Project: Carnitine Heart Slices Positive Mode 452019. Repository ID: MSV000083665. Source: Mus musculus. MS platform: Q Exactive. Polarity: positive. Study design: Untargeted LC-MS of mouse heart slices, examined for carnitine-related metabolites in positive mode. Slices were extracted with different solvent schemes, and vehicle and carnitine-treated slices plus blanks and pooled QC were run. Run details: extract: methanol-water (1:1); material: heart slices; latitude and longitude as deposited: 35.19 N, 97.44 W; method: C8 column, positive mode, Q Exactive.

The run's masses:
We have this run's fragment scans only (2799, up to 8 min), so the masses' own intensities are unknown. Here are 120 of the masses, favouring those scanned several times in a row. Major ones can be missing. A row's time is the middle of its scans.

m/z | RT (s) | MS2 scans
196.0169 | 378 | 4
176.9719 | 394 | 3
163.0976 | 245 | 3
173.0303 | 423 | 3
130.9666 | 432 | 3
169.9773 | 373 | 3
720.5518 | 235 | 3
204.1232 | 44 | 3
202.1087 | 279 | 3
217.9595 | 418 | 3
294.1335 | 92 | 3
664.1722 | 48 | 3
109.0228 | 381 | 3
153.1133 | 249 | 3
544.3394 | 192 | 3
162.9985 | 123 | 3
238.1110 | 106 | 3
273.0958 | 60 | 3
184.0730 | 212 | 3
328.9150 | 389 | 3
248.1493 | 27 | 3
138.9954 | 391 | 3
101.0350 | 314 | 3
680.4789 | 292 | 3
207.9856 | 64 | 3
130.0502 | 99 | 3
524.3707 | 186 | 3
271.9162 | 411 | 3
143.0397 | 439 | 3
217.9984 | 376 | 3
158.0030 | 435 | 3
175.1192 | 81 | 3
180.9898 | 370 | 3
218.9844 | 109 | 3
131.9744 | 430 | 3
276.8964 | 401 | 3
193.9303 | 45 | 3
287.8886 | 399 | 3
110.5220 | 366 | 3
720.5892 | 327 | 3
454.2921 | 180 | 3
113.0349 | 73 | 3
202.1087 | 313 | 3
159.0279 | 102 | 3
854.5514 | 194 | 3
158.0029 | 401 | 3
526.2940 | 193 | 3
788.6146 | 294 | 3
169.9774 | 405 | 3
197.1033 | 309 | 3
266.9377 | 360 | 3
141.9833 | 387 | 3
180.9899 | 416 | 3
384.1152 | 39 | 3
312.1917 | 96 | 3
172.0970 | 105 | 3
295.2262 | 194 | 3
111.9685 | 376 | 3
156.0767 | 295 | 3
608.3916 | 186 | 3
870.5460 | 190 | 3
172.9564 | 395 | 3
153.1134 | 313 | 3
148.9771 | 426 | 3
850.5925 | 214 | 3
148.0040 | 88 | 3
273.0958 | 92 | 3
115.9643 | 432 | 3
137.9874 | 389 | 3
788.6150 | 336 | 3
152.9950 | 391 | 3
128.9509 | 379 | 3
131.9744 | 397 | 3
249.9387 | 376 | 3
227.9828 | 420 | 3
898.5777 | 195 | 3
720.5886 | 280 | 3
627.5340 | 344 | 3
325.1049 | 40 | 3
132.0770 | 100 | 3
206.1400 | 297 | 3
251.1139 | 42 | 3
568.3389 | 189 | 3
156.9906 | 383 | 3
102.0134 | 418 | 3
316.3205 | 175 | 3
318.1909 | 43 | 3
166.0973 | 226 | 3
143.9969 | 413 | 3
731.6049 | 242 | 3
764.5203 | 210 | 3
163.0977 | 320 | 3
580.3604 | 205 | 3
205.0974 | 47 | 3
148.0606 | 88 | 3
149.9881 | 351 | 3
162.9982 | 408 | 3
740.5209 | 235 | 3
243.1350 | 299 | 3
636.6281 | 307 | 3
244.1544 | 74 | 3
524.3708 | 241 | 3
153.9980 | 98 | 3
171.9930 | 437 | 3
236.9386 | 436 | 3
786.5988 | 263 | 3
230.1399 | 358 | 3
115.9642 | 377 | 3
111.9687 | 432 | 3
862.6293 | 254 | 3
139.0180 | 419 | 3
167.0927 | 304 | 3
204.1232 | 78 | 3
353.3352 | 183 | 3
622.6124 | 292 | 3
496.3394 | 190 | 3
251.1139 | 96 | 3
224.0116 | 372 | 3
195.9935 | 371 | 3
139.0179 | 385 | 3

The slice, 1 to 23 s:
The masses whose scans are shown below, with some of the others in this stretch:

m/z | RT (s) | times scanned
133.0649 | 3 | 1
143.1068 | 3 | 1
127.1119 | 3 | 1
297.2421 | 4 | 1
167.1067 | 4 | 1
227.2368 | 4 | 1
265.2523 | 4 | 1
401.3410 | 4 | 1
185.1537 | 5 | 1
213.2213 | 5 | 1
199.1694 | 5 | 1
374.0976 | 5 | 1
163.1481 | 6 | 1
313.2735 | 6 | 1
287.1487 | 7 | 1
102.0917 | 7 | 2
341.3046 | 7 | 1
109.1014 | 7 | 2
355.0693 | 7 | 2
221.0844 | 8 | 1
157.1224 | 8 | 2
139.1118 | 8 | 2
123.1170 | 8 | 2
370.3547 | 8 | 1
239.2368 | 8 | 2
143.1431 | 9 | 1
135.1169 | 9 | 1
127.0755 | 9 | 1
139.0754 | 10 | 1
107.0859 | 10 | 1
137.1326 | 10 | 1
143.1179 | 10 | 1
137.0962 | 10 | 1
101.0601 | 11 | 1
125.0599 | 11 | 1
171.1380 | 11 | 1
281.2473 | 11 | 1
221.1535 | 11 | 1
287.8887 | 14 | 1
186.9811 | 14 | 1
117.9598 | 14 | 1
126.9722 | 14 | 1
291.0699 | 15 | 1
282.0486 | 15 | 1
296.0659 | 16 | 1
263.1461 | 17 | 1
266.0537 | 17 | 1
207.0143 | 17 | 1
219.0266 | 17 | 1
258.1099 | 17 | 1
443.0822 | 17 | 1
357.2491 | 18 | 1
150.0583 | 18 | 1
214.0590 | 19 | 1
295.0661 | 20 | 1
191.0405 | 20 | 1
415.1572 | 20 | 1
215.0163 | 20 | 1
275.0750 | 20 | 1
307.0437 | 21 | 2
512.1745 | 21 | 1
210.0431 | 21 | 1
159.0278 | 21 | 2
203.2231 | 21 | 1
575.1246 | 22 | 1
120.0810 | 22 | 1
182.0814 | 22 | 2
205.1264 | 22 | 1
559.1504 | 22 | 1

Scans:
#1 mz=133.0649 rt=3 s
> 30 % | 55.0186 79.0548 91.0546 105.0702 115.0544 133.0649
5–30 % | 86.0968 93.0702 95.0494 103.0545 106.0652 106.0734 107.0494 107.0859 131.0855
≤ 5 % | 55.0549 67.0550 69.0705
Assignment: Precursor loses H2O to 115.0544, CO to 105.0702, C2H2O to 91.0546, C6H6 to 55.0186. Fragments with one fitting formula: 115.0544 C9H7+, 107.0494 C7H7O+, 105.0702 C8H9+, 103.0545 C8H7+, 93.0702 C7H9+, 91.0546 C7H7+, 86.0968 C5H12N+, 79.0548 C6H7+, 55.0186 C3H3O+. No formula scored well. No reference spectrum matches.

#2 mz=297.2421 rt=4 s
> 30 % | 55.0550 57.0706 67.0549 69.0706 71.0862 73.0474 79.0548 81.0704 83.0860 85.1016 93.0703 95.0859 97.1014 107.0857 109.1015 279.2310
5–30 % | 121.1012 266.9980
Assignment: Tentatively the lipid FA 18:1;O2 (C18H34O4, [M+H-H2O]+).
Peaks: 55.0550 = C4H7+; 57.0706 = C4H9+; 67.0549 = C5H7+; 69.0706 = C5H9+; 71.0862 = C5H11+; 79.0548 = C6H7+; 81.0704 = C6H9+; 83.0860 = C6H11+; 85.1016 = C6H13+; 93.0703 = C7H9+; 95.0859 = C7H11+; 97.1014 = C7H13+; 107.0857 = C8H11+; 109.1015 = C8H13+; 121.1012 = C9H13+

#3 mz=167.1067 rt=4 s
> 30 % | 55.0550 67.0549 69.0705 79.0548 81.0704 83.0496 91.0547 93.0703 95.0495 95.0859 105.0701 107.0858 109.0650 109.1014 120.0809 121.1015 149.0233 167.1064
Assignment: Precursor loses CH2O2 to 121.1015, C2H4O2 to 107.0858. Fragments with one fitting formula: 121.1015 C9H13+, 120.0809 C8H10N+, 109.1014 C8H13+, 107.0858 C8H11+, 105.0701 C8H9+, 95.0859 C7H11+, 95.0495 C6H7O+, 93.0703 C7H9+, 91.0547 C7H7+, 83.0496 C5H7O+, 81.0704 C6H9+, 79.0548 C6H7+, 69.0705 C5H9+, 67.0549 C5H7+, 55.0550 C4H7+. No formula scored well. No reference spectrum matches.

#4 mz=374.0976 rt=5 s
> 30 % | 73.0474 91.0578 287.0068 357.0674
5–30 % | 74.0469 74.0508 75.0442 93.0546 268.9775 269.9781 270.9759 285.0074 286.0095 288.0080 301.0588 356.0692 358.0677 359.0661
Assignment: Reads as metal adduct ion.

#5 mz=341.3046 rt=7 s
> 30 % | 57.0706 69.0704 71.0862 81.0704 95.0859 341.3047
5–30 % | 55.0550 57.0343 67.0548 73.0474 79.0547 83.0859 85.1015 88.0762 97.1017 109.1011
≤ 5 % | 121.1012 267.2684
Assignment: Probably MG 18:0, C21H42O4, as [M+H-H2O]+.
Peaks: 55.0550 = C4H7+; 57.0343 = C3H5O+; 57.0706 = C4H9+; 67.0548 = C5H7+; 69.0704 = C5H9+; 71.0862 = C5H11+; 79.0547 = C6H7+; 81.0704 = C6H9+; 83.0859 = C6H11+; 85.1015 = C6H13+; 95.0859 = C7H11+; 97.1017 = C7H13+; 109.1011 = C8H13+; 121.1012 = C9H13+; 267.2684 = C18H35O+ (C3H6O2 lost); 341.3047 = C21H41O3+ (precursor)

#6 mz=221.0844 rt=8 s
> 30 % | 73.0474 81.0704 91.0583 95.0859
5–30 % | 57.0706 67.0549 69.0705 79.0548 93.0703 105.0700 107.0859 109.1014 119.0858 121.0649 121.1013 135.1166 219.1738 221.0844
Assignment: Fragments with one fitting formula: 119.0858 C9H11+, 109.1014 C8H13+, 107.0859 C8H11+, 105.0700 C8H9+, 95.0859 C7H11+, 93.0703 C7H9+, 81.0704 C6H9+, 79.0548 C6H7+, 69.0705 C5H9+, 67.0549 C5H7+, 57.0706 C4H9+. No formula scored well. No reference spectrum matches.

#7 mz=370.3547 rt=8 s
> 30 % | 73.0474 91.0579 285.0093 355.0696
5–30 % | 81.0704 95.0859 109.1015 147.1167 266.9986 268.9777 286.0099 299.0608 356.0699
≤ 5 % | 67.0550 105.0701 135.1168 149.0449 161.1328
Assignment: Reads as siloxane background ion.

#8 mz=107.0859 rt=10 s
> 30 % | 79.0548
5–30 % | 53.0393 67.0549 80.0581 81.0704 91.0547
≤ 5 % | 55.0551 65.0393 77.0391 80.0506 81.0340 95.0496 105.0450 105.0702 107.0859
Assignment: Ion formula probably C8H11+.
Peaks: 53.0393 = C4H5+ (C4H6 lost); 67.0549 = C5H7+ (C3H4 lost); 79.0548 = C6H7+ (C2H4 lost); 81.0704 = C6H9+ (C2H2 lost); 91.0547 = C7H7+ (CH4 lost); 107.0859 = C8H11+ (precursor)

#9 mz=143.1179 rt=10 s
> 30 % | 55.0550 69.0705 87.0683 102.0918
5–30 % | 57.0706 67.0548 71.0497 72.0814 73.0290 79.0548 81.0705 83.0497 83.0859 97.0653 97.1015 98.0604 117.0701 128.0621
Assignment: Ion formula probably C7H15N2O+.
Peaks: 55.0550 = C4H7+ (C3H8N2O lost); 57.0706 = C4H9+ (C3H6N2O lost); 67.0548 = C5H7+ (C2H8N2O lost); 69.0705 = C5H9+ (C2H6N2O lost); 71.0497 = C4H7O+ (C3H8N2 lost); 72.0814 = C4H10N+ (C3H5NO lost); 79.0548 = C6H7+; 81.0705 = C6H9+ (CH6N2O lost); 83.0497 = C5H7O+ (C2H8N2 lost); 83.0859 = C6H11+ (CH4N2O lost); 97.0653 = C6H9O+ (CH6N2 lost); 98.0604 = C5H8NO+ (C2H7N lost); 102.0918 = C5H12NO+ (C2H3N lost)

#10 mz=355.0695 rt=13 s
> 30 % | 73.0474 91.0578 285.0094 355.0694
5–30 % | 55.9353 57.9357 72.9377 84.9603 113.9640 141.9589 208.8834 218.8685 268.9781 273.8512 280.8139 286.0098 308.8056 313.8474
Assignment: Reads as inorganic or metal-containing ion.

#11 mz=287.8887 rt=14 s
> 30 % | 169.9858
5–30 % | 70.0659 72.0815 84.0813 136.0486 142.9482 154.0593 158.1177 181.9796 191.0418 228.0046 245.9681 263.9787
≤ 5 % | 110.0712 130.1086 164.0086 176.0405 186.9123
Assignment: Reads as inorganic or metal-containing ion. A better scan would help confirm this.

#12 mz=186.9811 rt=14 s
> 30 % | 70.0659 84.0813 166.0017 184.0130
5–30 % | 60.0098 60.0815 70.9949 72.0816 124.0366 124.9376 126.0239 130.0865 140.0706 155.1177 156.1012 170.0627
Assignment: Reads as inorganic or metal-containing ion. A better scan would help confirm this.

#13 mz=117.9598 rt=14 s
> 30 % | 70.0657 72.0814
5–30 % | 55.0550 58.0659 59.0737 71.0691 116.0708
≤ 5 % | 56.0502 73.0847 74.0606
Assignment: No formula scored well. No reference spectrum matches.

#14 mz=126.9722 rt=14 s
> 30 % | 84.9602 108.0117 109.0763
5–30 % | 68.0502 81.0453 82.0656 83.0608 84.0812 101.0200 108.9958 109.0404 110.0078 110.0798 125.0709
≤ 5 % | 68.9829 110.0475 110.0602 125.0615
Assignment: Reads as inorganic or metal-containing ion. A better scan would help confirm this.

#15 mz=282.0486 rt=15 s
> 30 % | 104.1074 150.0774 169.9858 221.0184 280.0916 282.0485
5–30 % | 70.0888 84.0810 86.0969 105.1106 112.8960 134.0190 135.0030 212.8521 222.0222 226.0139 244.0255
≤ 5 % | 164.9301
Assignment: No formula scored well. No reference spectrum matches.

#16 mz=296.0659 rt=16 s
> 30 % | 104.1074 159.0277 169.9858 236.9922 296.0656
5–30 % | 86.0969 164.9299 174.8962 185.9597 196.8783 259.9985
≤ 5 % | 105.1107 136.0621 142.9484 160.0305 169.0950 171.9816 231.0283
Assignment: Likely Glycero-3-phosphocholine, C[N+](C)(C)CCOP(=O)([O-])OCC(O)CO (C8H20NO6P, [M+K]+).

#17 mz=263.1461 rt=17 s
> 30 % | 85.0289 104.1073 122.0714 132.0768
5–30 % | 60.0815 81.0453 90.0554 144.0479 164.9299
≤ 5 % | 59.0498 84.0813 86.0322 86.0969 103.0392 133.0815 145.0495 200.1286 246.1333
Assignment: Tentatively Creatine, CN(CC(=O)O)C(=N)N (C4H9N3O2, [2M+H]+). This ion alone may not settle the call.
Peaks: 60.0815 = C3H10N+; 81.0453 = C4H5N2+; 85.0289 = C4H5O2+; 90.0554 = C3H8NO2+; 104.1073 = C5H14NO+; 122.0714 = C6H8N3+; 132.0768 = C4H10N3O2+

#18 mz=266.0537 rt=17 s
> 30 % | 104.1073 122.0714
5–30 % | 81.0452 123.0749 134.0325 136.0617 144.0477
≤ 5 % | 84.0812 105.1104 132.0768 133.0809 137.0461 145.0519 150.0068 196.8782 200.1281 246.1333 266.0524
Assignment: Fragments with one fitting formula: 122.0714 C6H8N3+, 81.0452 C4H5N2+. No formula scored well. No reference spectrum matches.

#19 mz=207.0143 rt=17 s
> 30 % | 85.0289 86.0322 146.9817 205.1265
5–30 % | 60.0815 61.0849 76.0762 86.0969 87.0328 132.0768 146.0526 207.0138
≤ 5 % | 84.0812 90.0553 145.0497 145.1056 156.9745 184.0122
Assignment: No formula scored well. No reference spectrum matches.

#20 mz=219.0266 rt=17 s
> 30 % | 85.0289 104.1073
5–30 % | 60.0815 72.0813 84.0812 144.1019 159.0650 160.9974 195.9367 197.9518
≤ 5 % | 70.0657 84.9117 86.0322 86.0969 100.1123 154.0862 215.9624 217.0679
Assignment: Fragments with one fitting formula: 85.0289 C4H5O2+. No formula scored well. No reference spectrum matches.

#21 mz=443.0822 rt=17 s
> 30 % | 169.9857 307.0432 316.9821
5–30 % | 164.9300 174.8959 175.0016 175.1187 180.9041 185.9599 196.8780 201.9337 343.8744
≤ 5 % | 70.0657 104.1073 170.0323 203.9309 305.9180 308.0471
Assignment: Reads as inorganic or metal-containing ion.

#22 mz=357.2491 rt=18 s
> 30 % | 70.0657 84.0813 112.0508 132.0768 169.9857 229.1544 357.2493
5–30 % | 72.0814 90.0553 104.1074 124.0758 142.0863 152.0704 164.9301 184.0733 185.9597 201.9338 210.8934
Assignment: Ion formula probably C17H33N4O4+. This spectrum alone may not be enough to confirm it.
Peaks: 70.0657 = C4H8N+; 72.0814 = C4H10N+; 84.0813 = C5H10N+; 90.0553 = C3H8NO2+; 104.1074 = C5H14NO+; 112.0508 = C4H6N3O+; 124.0758 = C7H10NO+; 132.0768 = C4H10N3O2+; 142.0863 = C7H12NO2+; 152.0704 = C8H10NO2+; 229.1544 = C11H21N2O3+; 357.2493 = C17H33N4O4+ (precursor)

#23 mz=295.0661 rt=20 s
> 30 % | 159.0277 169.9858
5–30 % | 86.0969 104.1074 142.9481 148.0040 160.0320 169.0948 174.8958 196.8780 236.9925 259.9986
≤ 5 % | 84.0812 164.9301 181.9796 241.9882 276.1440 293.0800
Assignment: Fragments with one fitting formula: 86.0969 C5H12N+. No formula scored well. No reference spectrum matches.

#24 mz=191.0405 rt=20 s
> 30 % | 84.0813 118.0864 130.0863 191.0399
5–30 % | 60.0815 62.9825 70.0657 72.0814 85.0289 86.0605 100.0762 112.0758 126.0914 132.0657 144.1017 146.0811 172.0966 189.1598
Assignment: No formula scored well. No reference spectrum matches.

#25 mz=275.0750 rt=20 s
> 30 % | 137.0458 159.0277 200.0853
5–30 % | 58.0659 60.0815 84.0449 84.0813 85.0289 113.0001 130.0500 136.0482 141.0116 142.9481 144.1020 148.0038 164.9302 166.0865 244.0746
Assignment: C10H12N4NaO4+; most likely C10H12N4O4 as [M+Na]+. No structure assigned.
Peaks: 58.0659 = C3H8N+; 84.0449 = C4H6NO+; 84.0813 = C5H10N+; 85.0289 = C4H5O2+; 130.0500 = C5H8NO3+; 136.0482 = C4H7N3NaO+; 137.0458 = C5H5N4O+; 159.0277 = C5H4N4NaO+; 166.0865 = C9H12NO2+
Ranked candidates for C10H12N4O4 [M+Na]+: Deoxyinosine, O=c1[nH]cnc2c1ncn2C1CC(O)C(CO)O1, p=13%; not listed, p=87%

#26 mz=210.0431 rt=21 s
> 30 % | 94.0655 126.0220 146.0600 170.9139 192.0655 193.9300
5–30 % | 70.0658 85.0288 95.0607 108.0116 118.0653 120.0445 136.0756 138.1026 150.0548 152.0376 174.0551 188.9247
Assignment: Fragments with one fitting formula: 118.0653 C8H8N+, 95.0607 C5H7N2+, 94.0655 C6H8N+, 85.0288 C4H5O2+, 70.0658 C4H8N+. No formula scored well. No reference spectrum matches.

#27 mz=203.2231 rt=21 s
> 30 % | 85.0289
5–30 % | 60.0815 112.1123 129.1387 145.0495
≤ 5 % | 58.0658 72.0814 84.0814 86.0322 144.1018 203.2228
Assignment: Composition C10H27N4+; not identified further. Some main peaks are unassigned, so the spectrum may be mixed.

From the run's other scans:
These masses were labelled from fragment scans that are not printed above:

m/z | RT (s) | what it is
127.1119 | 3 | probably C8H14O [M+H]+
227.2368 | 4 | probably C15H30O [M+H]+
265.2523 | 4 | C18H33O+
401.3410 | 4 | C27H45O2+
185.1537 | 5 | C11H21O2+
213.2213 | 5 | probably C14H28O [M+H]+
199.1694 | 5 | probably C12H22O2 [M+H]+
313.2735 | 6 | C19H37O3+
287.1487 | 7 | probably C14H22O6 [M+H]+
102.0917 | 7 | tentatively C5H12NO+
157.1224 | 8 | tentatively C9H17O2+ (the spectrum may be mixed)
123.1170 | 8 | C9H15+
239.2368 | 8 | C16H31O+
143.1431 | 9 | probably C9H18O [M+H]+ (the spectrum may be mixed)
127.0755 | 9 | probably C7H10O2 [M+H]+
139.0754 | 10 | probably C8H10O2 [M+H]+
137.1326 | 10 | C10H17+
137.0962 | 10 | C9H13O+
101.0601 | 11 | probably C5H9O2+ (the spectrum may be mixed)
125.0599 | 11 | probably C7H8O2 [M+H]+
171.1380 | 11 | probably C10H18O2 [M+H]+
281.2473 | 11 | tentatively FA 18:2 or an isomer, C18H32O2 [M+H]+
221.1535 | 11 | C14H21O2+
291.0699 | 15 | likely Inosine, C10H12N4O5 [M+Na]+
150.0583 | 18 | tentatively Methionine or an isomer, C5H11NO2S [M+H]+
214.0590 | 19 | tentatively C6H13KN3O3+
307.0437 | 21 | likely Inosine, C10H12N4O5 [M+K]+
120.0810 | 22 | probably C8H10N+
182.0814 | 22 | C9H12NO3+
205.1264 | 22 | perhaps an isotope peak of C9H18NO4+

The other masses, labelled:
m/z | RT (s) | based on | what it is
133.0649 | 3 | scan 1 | unknown
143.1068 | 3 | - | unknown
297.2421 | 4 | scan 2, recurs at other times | tentatively FA 18:1;O2, C18H34O4 [M+H-H2O]+ (perhaps background, or a peak's tail)
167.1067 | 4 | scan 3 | unknown
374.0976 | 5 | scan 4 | probably a metal adduct ion
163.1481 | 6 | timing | probably [M+H-2H2O]+ of the molecule that gives 199.1694 (C12H22O2)
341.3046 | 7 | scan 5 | likely MG 18:0, C21H42O4 [M+H-H2O]+
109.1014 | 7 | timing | probably [M+H-H2O]+ of the molecule that gives 127.1119 (C8H14O)
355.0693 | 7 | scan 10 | probably an inorganic or metal-containing ion
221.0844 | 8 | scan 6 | unknown
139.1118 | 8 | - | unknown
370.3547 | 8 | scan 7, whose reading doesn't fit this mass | unknown
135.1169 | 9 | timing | probably [M+H-2H2O]+ of the molecule that gives 171.1380 (C10H18O2)
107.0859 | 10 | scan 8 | tentatively C8H11+
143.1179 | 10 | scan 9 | tentatively C7H15N2O+
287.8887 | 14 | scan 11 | probably an inorganic or metal-containing ion
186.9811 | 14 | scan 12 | probably an inorganic or metal-containing ion
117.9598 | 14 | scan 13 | unknown
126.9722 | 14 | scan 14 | probably an inorganic or metal-containing ion
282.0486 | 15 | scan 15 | unknown
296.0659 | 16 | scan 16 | likely Glycero-3-phosphocholine, C8H20NO6P [M+K]+
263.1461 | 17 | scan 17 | tentatively Creatine, C4H9N3O2 [2M+H]+
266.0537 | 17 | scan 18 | unknown
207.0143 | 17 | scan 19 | unknown
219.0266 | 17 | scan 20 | unknown
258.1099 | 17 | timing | probably [M+H]+ of the molecule that gives 296.0659 (likely Glycero-3-phosphocholine)
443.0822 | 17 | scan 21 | probably an inorganic or metal-containing ion
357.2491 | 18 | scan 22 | tentatively C17H33N4O4+
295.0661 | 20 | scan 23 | unknown
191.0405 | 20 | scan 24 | unknown
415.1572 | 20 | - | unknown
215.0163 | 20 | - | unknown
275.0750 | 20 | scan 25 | probably C10H12N4O4 [M+Na]+
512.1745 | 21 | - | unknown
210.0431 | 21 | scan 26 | unknown
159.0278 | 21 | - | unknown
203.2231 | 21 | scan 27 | probably C10H27N4+ (the spectrum may be mixed)
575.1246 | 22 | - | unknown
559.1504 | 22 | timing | probably [2M+Na]+ of the molecule that gives 307.0437 (likely Inosine)

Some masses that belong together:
- At 3 s, 2 masses probably come from one molecule, C8H14O: 127.1119 [M+H]+ and 109.1014 [M+H-H2O]+.
- At 5 s, 2 masses probably come from one molecule, C12H22O2: 199.1694 [M+H]+ and 163.1481 [M+H-2H2O]+.
- At 11 s, 2 masses probably come from one molecule, C10H18O2: 171.1380 [M+H]+ and 135.1169 [M+H-2H2O]+.
- At 16 s, 2 masses probably come from one molecule, likely Glycero-3-phosphocholine (C8H20NO6P): 296.0659 [M+K]+ and 258.1099 [M+H]+.
- At 21 s, 2 masses probably come from one molecule, likely Inosine (C10H12N4O5): 307.0437 [M+K]+ and 559.1504 [2M+Na]+.